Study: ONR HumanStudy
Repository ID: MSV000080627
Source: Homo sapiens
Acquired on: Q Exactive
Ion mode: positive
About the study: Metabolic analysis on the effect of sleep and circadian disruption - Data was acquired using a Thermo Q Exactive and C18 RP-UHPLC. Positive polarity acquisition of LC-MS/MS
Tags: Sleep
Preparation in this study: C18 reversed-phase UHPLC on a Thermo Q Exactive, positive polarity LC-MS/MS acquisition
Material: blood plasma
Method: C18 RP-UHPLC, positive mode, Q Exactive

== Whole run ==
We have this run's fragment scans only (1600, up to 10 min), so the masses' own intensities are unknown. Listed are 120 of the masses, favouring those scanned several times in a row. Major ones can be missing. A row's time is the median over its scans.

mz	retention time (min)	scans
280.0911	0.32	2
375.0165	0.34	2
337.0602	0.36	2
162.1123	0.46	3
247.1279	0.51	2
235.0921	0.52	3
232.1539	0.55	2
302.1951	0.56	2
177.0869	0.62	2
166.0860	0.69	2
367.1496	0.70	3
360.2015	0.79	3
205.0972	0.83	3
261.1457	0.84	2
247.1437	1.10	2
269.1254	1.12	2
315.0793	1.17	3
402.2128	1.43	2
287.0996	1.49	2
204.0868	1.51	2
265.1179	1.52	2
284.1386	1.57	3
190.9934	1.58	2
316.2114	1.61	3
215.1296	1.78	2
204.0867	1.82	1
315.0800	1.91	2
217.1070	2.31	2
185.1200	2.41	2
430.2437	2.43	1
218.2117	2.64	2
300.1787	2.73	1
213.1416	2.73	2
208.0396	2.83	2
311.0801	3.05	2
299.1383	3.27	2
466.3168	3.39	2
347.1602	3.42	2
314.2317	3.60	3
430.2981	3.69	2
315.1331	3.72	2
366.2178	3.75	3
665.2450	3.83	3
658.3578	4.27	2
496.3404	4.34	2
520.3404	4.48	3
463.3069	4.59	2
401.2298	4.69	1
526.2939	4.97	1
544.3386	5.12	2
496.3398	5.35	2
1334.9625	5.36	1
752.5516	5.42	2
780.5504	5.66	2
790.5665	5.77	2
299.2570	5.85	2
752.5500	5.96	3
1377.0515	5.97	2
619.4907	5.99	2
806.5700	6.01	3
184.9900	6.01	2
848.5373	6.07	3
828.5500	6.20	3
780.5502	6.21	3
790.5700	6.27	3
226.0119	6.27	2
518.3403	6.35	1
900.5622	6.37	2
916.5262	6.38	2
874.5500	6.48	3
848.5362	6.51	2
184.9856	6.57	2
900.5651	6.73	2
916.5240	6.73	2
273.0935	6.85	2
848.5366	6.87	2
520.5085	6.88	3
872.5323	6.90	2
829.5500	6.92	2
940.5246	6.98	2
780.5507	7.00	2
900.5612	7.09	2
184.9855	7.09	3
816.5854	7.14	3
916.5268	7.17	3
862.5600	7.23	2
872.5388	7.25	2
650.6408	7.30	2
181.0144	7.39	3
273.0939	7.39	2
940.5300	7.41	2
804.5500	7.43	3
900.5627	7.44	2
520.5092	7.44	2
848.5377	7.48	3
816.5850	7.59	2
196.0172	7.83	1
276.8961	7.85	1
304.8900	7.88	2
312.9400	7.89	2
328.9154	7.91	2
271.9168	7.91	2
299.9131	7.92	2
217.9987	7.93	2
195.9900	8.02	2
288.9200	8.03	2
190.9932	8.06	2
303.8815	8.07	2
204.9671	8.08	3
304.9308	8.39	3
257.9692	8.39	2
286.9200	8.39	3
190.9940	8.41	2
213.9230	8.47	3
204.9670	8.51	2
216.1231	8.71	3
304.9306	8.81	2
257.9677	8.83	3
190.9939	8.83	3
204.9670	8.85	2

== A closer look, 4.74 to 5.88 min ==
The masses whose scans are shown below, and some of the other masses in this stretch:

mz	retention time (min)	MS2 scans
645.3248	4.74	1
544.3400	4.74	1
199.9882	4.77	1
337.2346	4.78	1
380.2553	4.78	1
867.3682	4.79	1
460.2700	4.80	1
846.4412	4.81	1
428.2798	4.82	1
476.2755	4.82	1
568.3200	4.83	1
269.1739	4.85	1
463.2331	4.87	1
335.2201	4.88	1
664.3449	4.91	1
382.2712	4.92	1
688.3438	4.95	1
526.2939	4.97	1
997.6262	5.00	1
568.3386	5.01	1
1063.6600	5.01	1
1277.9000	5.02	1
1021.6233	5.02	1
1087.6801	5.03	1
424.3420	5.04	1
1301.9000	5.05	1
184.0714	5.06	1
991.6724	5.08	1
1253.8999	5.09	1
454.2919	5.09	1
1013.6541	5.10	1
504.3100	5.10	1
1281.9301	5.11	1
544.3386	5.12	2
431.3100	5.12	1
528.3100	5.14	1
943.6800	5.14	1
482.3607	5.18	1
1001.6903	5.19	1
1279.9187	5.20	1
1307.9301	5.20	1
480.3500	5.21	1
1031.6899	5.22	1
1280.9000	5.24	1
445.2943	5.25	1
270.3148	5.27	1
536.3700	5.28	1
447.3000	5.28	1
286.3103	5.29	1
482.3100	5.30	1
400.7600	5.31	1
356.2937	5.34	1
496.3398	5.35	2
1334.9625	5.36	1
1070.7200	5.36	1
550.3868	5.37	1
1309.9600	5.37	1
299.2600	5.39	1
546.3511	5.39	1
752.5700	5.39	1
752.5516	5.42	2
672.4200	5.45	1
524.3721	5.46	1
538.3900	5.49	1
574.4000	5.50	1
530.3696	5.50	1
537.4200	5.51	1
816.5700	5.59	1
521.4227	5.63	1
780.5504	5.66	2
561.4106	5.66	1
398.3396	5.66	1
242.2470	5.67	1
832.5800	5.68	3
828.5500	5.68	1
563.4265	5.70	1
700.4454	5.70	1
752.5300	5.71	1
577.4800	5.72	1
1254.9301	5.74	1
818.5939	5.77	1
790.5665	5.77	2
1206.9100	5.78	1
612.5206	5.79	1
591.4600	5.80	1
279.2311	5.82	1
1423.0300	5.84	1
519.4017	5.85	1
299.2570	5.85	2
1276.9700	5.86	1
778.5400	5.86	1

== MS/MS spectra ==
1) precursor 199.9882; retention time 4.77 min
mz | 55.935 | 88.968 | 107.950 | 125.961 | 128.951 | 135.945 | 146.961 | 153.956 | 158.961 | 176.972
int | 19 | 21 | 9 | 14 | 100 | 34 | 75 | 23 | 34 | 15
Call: Reads as inorganic or metal-containing ion.

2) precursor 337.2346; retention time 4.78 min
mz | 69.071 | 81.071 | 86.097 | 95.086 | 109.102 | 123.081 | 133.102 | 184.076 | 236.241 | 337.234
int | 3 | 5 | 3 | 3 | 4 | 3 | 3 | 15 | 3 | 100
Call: Fragments with one fitting formula: 133.102 C10H13+, 123.081 C8H11O+, 109.102 C8H13+, 95.086 C7H11+, 86.097 C5H12N+, 81.071 C6H9+, 69.071 C5H9+.

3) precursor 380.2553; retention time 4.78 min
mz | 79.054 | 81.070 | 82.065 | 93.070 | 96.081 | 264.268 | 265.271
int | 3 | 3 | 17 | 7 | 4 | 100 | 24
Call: Probably SPBP 18:1;O2, C18H38NO5P, as [M+H]+.

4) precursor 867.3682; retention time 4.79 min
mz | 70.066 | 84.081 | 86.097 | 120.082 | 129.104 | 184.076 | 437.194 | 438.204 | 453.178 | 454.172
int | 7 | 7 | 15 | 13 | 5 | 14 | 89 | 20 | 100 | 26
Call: Fragments with one fitting formula: 86.097 C5H12N+, 84.081 C5H10N+, 70.066 C4H8N+.

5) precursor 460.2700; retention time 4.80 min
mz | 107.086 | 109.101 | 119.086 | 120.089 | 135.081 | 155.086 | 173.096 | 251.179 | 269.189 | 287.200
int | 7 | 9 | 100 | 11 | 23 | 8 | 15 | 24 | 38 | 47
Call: Best ion formula, uncertain: C26H38NO6+. A better scan would help confirm this.
Fragment ions:
- 107.086 = C8H11+
- 109.101 = C8H13+
- 119.086 = C9H11+
- 135.081 = C9H11O+
- 155.086 = C12H11+
- 173.096 = C12H13O+
- 251.179 = C19H23+
- 269.189 = C19H25O+
- 287.200 = C19H27O2+

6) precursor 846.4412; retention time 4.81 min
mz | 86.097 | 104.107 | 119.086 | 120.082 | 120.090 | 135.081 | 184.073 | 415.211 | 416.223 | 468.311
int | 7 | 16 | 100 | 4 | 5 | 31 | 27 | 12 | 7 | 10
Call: Best ion formula, uncertain: C48H64NO12+. This ion alone may not settle the call.
Fragment ions:
- 86.097 = C5H12N+
- 104.107 = C5H14NO+
- 119.086 = C9H11+
- 135.081 = C9H11O+
- 415.211 = C24H31O6+
- 416.223 = C27H30NO3+
- 468.311 = C29H42NO4+

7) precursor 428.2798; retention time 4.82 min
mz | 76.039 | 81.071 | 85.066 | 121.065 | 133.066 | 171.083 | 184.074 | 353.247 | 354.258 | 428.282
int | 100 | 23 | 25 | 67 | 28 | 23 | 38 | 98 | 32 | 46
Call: Neutral losses: C2H5NO2 to 353.247. Fragments with one fitting formula: 85.066 C5H9O+, 81.071 C6H9+, 76.039 C2H6NO2+.

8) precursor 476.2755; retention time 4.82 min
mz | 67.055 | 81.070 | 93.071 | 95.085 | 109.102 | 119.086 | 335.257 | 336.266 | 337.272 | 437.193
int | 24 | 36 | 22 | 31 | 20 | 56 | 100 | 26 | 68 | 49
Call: Best ion formula, uncertain: C23H43NO7P+. Class: Glycerophospholipids.
Fragment ions:
- 67.055 = C5H7+
- 81.070 = C6H9+
- 93.071 = C7H9+
- 95.085 = C7H11+
- 109.102 = C8H13+
- 119.086 = C9H11+
- 335.257 = C21H35O3+
- 336.266 = C17H39NO3P+
- 337.272 = C21H37O3+

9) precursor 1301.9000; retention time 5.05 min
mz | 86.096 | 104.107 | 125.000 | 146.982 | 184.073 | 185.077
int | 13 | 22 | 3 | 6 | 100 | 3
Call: Fragments with one fitting formula: 104.107 C5H14NO+, 86.096 C5H12N+.

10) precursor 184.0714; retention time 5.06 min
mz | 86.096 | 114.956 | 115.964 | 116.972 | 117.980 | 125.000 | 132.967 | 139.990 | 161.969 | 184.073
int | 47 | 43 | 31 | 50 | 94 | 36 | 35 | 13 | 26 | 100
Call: Ion formula C5H15NO4P+; adduct and structure open. Much of the strong signal is not assigned to this ion.

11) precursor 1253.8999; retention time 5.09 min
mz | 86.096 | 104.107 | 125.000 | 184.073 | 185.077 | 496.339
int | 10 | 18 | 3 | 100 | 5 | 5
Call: Fragments with one fitting formula: 104.107 C5H14NO+, 86.096 C5H12N+.

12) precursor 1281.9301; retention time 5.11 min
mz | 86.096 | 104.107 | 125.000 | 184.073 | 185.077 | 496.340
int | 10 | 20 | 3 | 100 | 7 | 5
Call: Fragments with one fitting formula: 104.107 C5H14NO+, 86.096 C5H12N+.

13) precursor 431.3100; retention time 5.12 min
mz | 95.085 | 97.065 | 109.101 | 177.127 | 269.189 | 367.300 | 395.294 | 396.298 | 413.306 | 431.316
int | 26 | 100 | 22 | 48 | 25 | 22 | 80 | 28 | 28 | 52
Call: Fragments with one fitting formula: 109.101 C8H13+, 95.085 C7H11+.

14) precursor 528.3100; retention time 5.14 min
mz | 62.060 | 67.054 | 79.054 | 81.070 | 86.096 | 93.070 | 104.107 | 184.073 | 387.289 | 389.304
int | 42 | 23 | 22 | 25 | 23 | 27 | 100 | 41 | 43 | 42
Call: Best ion formula, uncertain: C27H47NO7P+.
Fragment ions:
- 62.060 = C2H8NO+
- 67.054 = C5H7+
- 79.054 = C6H7+
- 81.070 = C6H9+
- 86.096 = C5H12N+
- 93.070 = C7H9+
- 104.107 = C5H14NO+
- 184.073 = C5H15NO4P+
- 387.289 = C25H39O3+
- 389.304 = C25H41O3+

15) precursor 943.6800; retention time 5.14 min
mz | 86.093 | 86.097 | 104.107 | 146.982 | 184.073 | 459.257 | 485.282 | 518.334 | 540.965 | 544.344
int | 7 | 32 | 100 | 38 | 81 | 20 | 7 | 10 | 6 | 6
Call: Fragments with one fitting formula: 104.107 C5H14NO+, 86.097 C5H12N+.

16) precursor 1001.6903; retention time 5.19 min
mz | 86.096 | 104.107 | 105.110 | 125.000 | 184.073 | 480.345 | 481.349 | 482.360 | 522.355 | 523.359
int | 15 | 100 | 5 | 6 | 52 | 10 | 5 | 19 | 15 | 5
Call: Fragments with one fitting formula: 104.107 C5H14NO+, 86.096 C5H12N+.

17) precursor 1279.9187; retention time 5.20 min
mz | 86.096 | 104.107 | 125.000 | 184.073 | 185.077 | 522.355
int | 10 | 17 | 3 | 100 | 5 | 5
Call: Fragments with one fitting formula: 104.107 C5H14NO+, 86.096 C5H12N+.

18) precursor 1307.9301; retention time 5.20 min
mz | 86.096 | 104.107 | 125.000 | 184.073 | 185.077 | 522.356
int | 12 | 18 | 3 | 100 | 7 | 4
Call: Fragments with one fitting formula: 104.107 C5H14NO+, 86.096 C5H12N+.

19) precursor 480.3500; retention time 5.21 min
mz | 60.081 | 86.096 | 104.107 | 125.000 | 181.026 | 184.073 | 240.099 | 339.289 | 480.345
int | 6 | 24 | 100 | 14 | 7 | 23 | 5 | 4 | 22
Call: Fragments with one fitting formula: 104.107 C5H14NO+, 86.096 C5H12N+, 60.081 C3H10N+.

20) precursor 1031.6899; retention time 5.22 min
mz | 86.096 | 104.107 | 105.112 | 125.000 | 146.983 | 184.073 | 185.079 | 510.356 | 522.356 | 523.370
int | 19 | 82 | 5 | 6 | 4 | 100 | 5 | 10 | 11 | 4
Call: Fragments with one fitting formula: 104.107 C5H14NO+, 86.096 C5H12N+.

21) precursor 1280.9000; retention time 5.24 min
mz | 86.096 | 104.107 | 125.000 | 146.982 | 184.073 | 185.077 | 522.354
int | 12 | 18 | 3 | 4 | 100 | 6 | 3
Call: Fragments with one fitting formula: 104.107 C5H14NO+, 86.096 C5H12N+.

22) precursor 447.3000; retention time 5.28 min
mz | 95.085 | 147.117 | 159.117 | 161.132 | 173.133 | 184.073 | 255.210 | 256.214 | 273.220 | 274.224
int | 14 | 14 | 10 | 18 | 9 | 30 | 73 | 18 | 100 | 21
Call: Fragments with one fitting formula: 173.133 C13H17+, 161.132 C12H17+, 159.117 C12H15+, 147.117 C11H15+, 95.085 C7H11+.

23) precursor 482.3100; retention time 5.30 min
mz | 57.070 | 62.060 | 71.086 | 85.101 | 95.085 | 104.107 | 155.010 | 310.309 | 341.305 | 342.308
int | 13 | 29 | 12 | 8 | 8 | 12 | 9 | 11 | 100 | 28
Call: Fragments with one fitting formula: 104.107 C5H14NO+, 95.085 C7H11+, 85.101 C6H13+, 71.086 C5H11+, 62.060 C2H8NO+, 57.070 C4H9+.

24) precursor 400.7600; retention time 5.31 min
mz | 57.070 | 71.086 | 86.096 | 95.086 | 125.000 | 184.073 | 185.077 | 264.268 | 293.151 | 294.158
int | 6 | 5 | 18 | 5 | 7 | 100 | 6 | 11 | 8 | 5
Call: Fragments with one fitting formula: 86.096 C5H12N+, 71.086 C5H11+, 57.070 C4H9+.

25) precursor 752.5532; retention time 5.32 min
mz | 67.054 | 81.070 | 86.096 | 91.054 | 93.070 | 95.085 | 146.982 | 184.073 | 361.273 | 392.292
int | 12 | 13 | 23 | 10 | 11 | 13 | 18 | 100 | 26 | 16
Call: Best ion formula, uncertain: C43H79NO7P+. A better scan would help confirm this.
Fragment ions:
- 67.054 = C5H7+
- 81.070 = C6H9+
- 86.096 = C5H12N+
- 91.054 = C7H7+
- 93.070 = C7H9+
- 95.085 = C7H11+
- 184.073 = C5H15NO4P+
- 361.273 = C23H37O3+

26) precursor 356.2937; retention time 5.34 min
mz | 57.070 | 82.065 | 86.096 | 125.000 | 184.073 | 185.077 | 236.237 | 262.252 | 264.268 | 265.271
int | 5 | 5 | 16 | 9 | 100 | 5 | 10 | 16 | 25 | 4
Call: Fragments with one fitting formula: 86.096 C5H12N+, 82.065 C5H8N+, 57.070 C4H9+.

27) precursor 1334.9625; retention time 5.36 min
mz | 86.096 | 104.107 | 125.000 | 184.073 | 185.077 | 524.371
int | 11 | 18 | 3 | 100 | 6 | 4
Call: Fragments with one fitting formula: 104.107 C5H14NO+, 86.096 C5H12N+.

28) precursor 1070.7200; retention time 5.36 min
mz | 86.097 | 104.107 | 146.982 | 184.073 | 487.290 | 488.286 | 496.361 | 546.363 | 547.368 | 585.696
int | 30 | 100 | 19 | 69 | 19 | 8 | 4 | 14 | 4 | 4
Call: Best ion formula, uncertain: C52H108N2NaO14P2+. The selected precursor is its M+1 isotope peak.

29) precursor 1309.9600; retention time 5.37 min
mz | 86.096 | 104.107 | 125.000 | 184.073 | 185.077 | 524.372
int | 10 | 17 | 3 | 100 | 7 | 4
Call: Fragments with one fitting formula: 104.107 C5H14NO+, 86.096 C5H12N+.

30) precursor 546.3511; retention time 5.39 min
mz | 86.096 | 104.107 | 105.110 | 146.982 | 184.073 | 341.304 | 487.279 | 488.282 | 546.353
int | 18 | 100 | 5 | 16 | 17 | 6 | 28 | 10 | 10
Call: Ion C26H54NNaO7P+, likely [M+Na]+ of C26H54NO7P; structure open.
Fragment ions:
- 86.096 = C5H12N+
- 104.107 = C5H14NO+
- 146.982 = C2H5NaO4P+
- 341.304 = C21H41O3+
- 487.279 = C23H45NaO7P+ (loss of C3H9N)
- 546.353 = C26H54NNaO7P+ (precursor)

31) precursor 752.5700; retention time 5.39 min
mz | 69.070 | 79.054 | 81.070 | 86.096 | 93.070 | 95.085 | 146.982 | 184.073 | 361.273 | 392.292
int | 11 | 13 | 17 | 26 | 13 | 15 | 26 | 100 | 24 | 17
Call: Fragments with one fitting formula: 95.085 C7H11+, 93.070 C7H9+, 86.096 C5H12N+, 81.070 C6H9+, 79.054 C6H7+, 69.070 C5H9+.

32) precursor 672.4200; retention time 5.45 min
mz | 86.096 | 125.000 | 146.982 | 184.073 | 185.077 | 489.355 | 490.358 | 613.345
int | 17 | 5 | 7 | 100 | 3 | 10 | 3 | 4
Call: Best ion formula, uncertain: C33H64NNaO9P+.
Fragment ions:
- 86.096 = C5H12N+
- 146.982 = C2H5NaO4P+
- 613.345 = C30H55NaO9P+ (loss of C3H9N)

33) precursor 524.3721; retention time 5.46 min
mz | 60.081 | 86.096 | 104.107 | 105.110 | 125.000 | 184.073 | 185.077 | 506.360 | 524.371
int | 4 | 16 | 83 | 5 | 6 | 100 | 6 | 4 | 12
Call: Appears at about the same time as scan 30, and together they fit one molecule, C26H54NO7P, as [M+Na]+ there and [M+H]+ here. Level 3: LPC 18:0 | C26H54NO7P | [M+H]+. Branching and the place of the chain on the backbone are not determined.
Fragment ions:
- 60.081 = C3H10N+
- 86.096 = C5H12N+
- 104.107 = C5H14NO+
- 125.000 = C2H6O4P+
- 184.073 = C5H15NO4P+
- 506.360 = C26H53NO6P+ (loss of H2O)
- 524.371 = C26H55NO7P+ (precursor)

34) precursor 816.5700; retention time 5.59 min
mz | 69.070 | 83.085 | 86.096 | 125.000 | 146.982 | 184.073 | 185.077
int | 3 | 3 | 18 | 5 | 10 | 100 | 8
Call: Probably PC 36:3;O2, C44H82NO10P, as [M+H]+.
Fragment ions:
- 86.096 = C5H12N+
- 125.000 = C2H6O4P+
- 184.073 = C5H15NO4P+

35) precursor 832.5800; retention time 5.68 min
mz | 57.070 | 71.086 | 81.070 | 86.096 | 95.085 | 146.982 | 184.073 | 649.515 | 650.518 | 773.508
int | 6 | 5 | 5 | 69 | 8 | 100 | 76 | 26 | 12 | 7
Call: Ion C46H84NNaO8P+, likely [M+Na]+ of C46H84NO8P; structure open. Class: Glycerophospholipids.
Fragment ions:
- 57.070 = C4H9+
- 71.086 = C5H11+
- 81.070 = C6H9+
- 86.096 = C5H12N+
- 95.085 = C7H11+
- 146.982 = C2H5NaO4P+
- 773.508 = C43H75NaO8P+ (loss of C3H9N)

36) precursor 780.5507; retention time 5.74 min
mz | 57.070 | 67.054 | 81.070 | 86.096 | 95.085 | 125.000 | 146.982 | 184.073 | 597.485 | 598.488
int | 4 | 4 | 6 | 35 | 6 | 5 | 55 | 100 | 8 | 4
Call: Elutes with scan 34, and together they fit one molecule, C44H82NO10P, as [M+H]+ there and [M+H-2H2O]+ here. Without that clue: A weak lead: PC 36:5, C44H78NO8P, [M+H]+.
Fragment ions:
- 57.070 = C4H9+
- 67.054 = C5H7+
- 81.070 = C6H9+
- 86.096 = C5H12N+
- 95.085 = C7H11+
- 125.000 = C2H6O4P+
- 184.073 = C5H15NO4P+

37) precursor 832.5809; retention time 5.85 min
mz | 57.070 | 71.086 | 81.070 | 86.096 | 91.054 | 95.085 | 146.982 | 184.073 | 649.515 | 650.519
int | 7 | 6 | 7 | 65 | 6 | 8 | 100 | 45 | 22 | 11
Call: Ion C46H84NNaO8P+, likely [M+Na]+ of C46H84NO8P; structure open. Class: Glycerophospholipids.
Fragment ions:
- 57.070 = C4H9+
- 71.086 = C5H11+
- 81.070 = C6H9+
- 86.096 = C5H12N+
- 91.054 = C7H7+
- 95.085 = C7H11+
- 146.982 = C2H5NaO4P+

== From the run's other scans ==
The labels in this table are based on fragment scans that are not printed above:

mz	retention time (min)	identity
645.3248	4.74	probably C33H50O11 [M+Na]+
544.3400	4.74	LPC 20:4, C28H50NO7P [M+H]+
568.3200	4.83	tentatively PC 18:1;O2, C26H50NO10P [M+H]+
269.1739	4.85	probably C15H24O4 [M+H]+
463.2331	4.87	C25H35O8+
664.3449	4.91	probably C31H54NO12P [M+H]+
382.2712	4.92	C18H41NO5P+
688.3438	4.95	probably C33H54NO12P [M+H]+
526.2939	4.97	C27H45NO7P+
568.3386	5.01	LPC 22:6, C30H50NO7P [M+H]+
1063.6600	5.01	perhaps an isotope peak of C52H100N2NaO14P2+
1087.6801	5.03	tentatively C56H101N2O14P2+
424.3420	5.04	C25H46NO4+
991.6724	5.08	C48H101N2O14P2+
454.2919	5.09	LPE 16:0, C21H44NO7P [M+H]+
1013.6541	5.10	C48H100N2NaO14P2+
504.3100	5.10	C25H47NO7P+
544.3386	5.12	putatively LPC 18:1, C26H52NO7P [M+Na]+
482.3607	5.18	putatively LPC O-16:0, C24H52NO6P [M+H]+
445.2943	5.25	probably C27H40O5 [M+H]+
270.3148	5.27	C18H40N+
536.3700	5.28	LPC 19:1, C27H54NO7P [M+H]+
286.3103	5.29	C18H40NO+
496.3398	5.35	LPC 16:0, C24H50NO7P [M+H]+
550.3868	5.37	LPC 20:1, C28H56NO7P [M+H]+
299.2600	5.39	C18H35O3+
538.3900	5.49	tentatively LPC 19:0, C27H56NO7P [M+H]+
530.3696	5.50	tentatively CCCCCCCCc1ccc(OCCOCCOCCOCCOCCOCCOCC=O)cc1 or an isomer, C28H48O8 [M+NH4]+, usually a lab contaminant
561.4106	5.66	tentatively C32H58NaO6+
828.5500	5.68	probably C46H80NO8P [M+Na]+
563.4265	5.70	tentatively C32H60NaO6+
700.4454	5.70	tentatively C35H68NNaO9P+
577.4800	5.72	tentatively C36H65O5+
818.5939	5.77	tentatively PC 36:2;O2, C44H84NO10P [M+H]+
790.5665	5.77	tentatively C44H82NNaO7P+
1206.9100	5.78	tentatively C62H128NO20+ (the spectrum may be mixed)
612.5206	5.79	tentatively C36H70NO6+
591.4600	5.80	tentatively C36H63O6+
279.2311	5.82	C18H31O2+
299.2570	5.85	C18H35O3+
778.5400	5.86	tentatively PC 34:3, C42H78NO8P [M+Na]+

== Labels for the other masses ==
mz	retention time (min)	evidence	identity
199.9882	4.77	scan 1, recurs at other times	probably an inorganic or metal-containing ion (perhaps background, or a peak's tail)
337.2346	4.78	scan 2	unknown
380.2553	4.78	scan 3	likely SPBP 18:1;O2, C18H38NO5P [M+H]+
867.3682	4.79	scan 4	unknown
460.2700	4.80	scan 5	tentatively C26H38NO6+
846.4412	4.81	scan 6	tentatively C48H64NO12+
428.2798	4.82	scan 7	unknown
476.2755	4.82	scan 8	tentatively C23H43NO7P+
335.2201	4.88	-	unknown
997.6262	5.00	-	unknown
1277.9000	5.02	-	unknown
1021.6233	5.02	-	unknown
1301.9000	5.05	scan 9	unknown
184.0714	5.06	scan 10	probably C5H15NO4P+ (the spectrum may be mixed)
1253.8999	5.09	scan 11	unknown
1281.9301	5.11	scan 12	unknown
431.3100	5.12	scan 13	unknown
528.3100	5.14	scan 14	tentatively C27H47NO7P+
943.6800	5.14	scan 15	unknown
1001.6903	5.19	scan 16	unknown
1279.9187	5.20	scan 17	unknown
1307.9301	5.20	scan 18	unknown
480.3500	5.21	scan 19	unknown
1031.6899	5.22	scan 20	unknown
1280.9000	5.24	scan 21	unknown
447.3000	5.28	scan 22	unknown
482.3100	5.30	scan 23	unknown
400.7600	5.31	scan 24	unknown
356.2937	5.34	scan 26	unknown
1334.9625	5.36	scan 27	unknown
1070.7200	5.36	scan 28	perhaps an isotope peak of C52H108N2NaO14P2+
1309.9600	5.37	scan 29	unknown
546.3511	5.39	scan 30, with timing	probably [M+Na]+ of the molecule that gives 524.3721 (LPC 18:0)
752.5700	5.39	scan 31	unknown
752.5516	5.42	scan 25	tentatively C43H79NO7P+
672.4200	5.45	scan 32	tentatively C33H64NNaO9P+
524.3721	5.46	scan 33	LPC 18:0, C26H54NO7P [M+H]+
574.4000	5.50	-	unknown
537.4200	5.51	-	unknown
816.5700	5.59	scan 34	likely PC 36:3;O2, C44H82NO10P [M+H]+
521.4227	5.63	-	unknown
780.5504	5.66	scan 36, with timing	tentatively PC 36:5, C44H78NO8P [M+H]+, though it may just be [M+H-2H2O]+ of the molecule that gives 816.5700 (likely PC 36:3;O2)
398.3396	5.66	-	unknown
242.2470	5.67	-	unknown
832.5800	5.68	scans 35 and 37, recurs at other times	probably C46H84NO8P [M+Na]+ (perhaps background, or a peak's tail)
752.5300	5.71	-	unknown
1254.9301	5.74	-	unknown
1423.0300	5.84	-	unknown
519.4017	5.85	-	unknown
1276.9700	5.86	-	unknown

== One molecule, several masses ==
- At 5.46 min, 2 masses probably come from one molecule, LPC 18:0 (C26H54NO7P): 524.3721 [M+H]+ and 546.3511 [M+Na]+.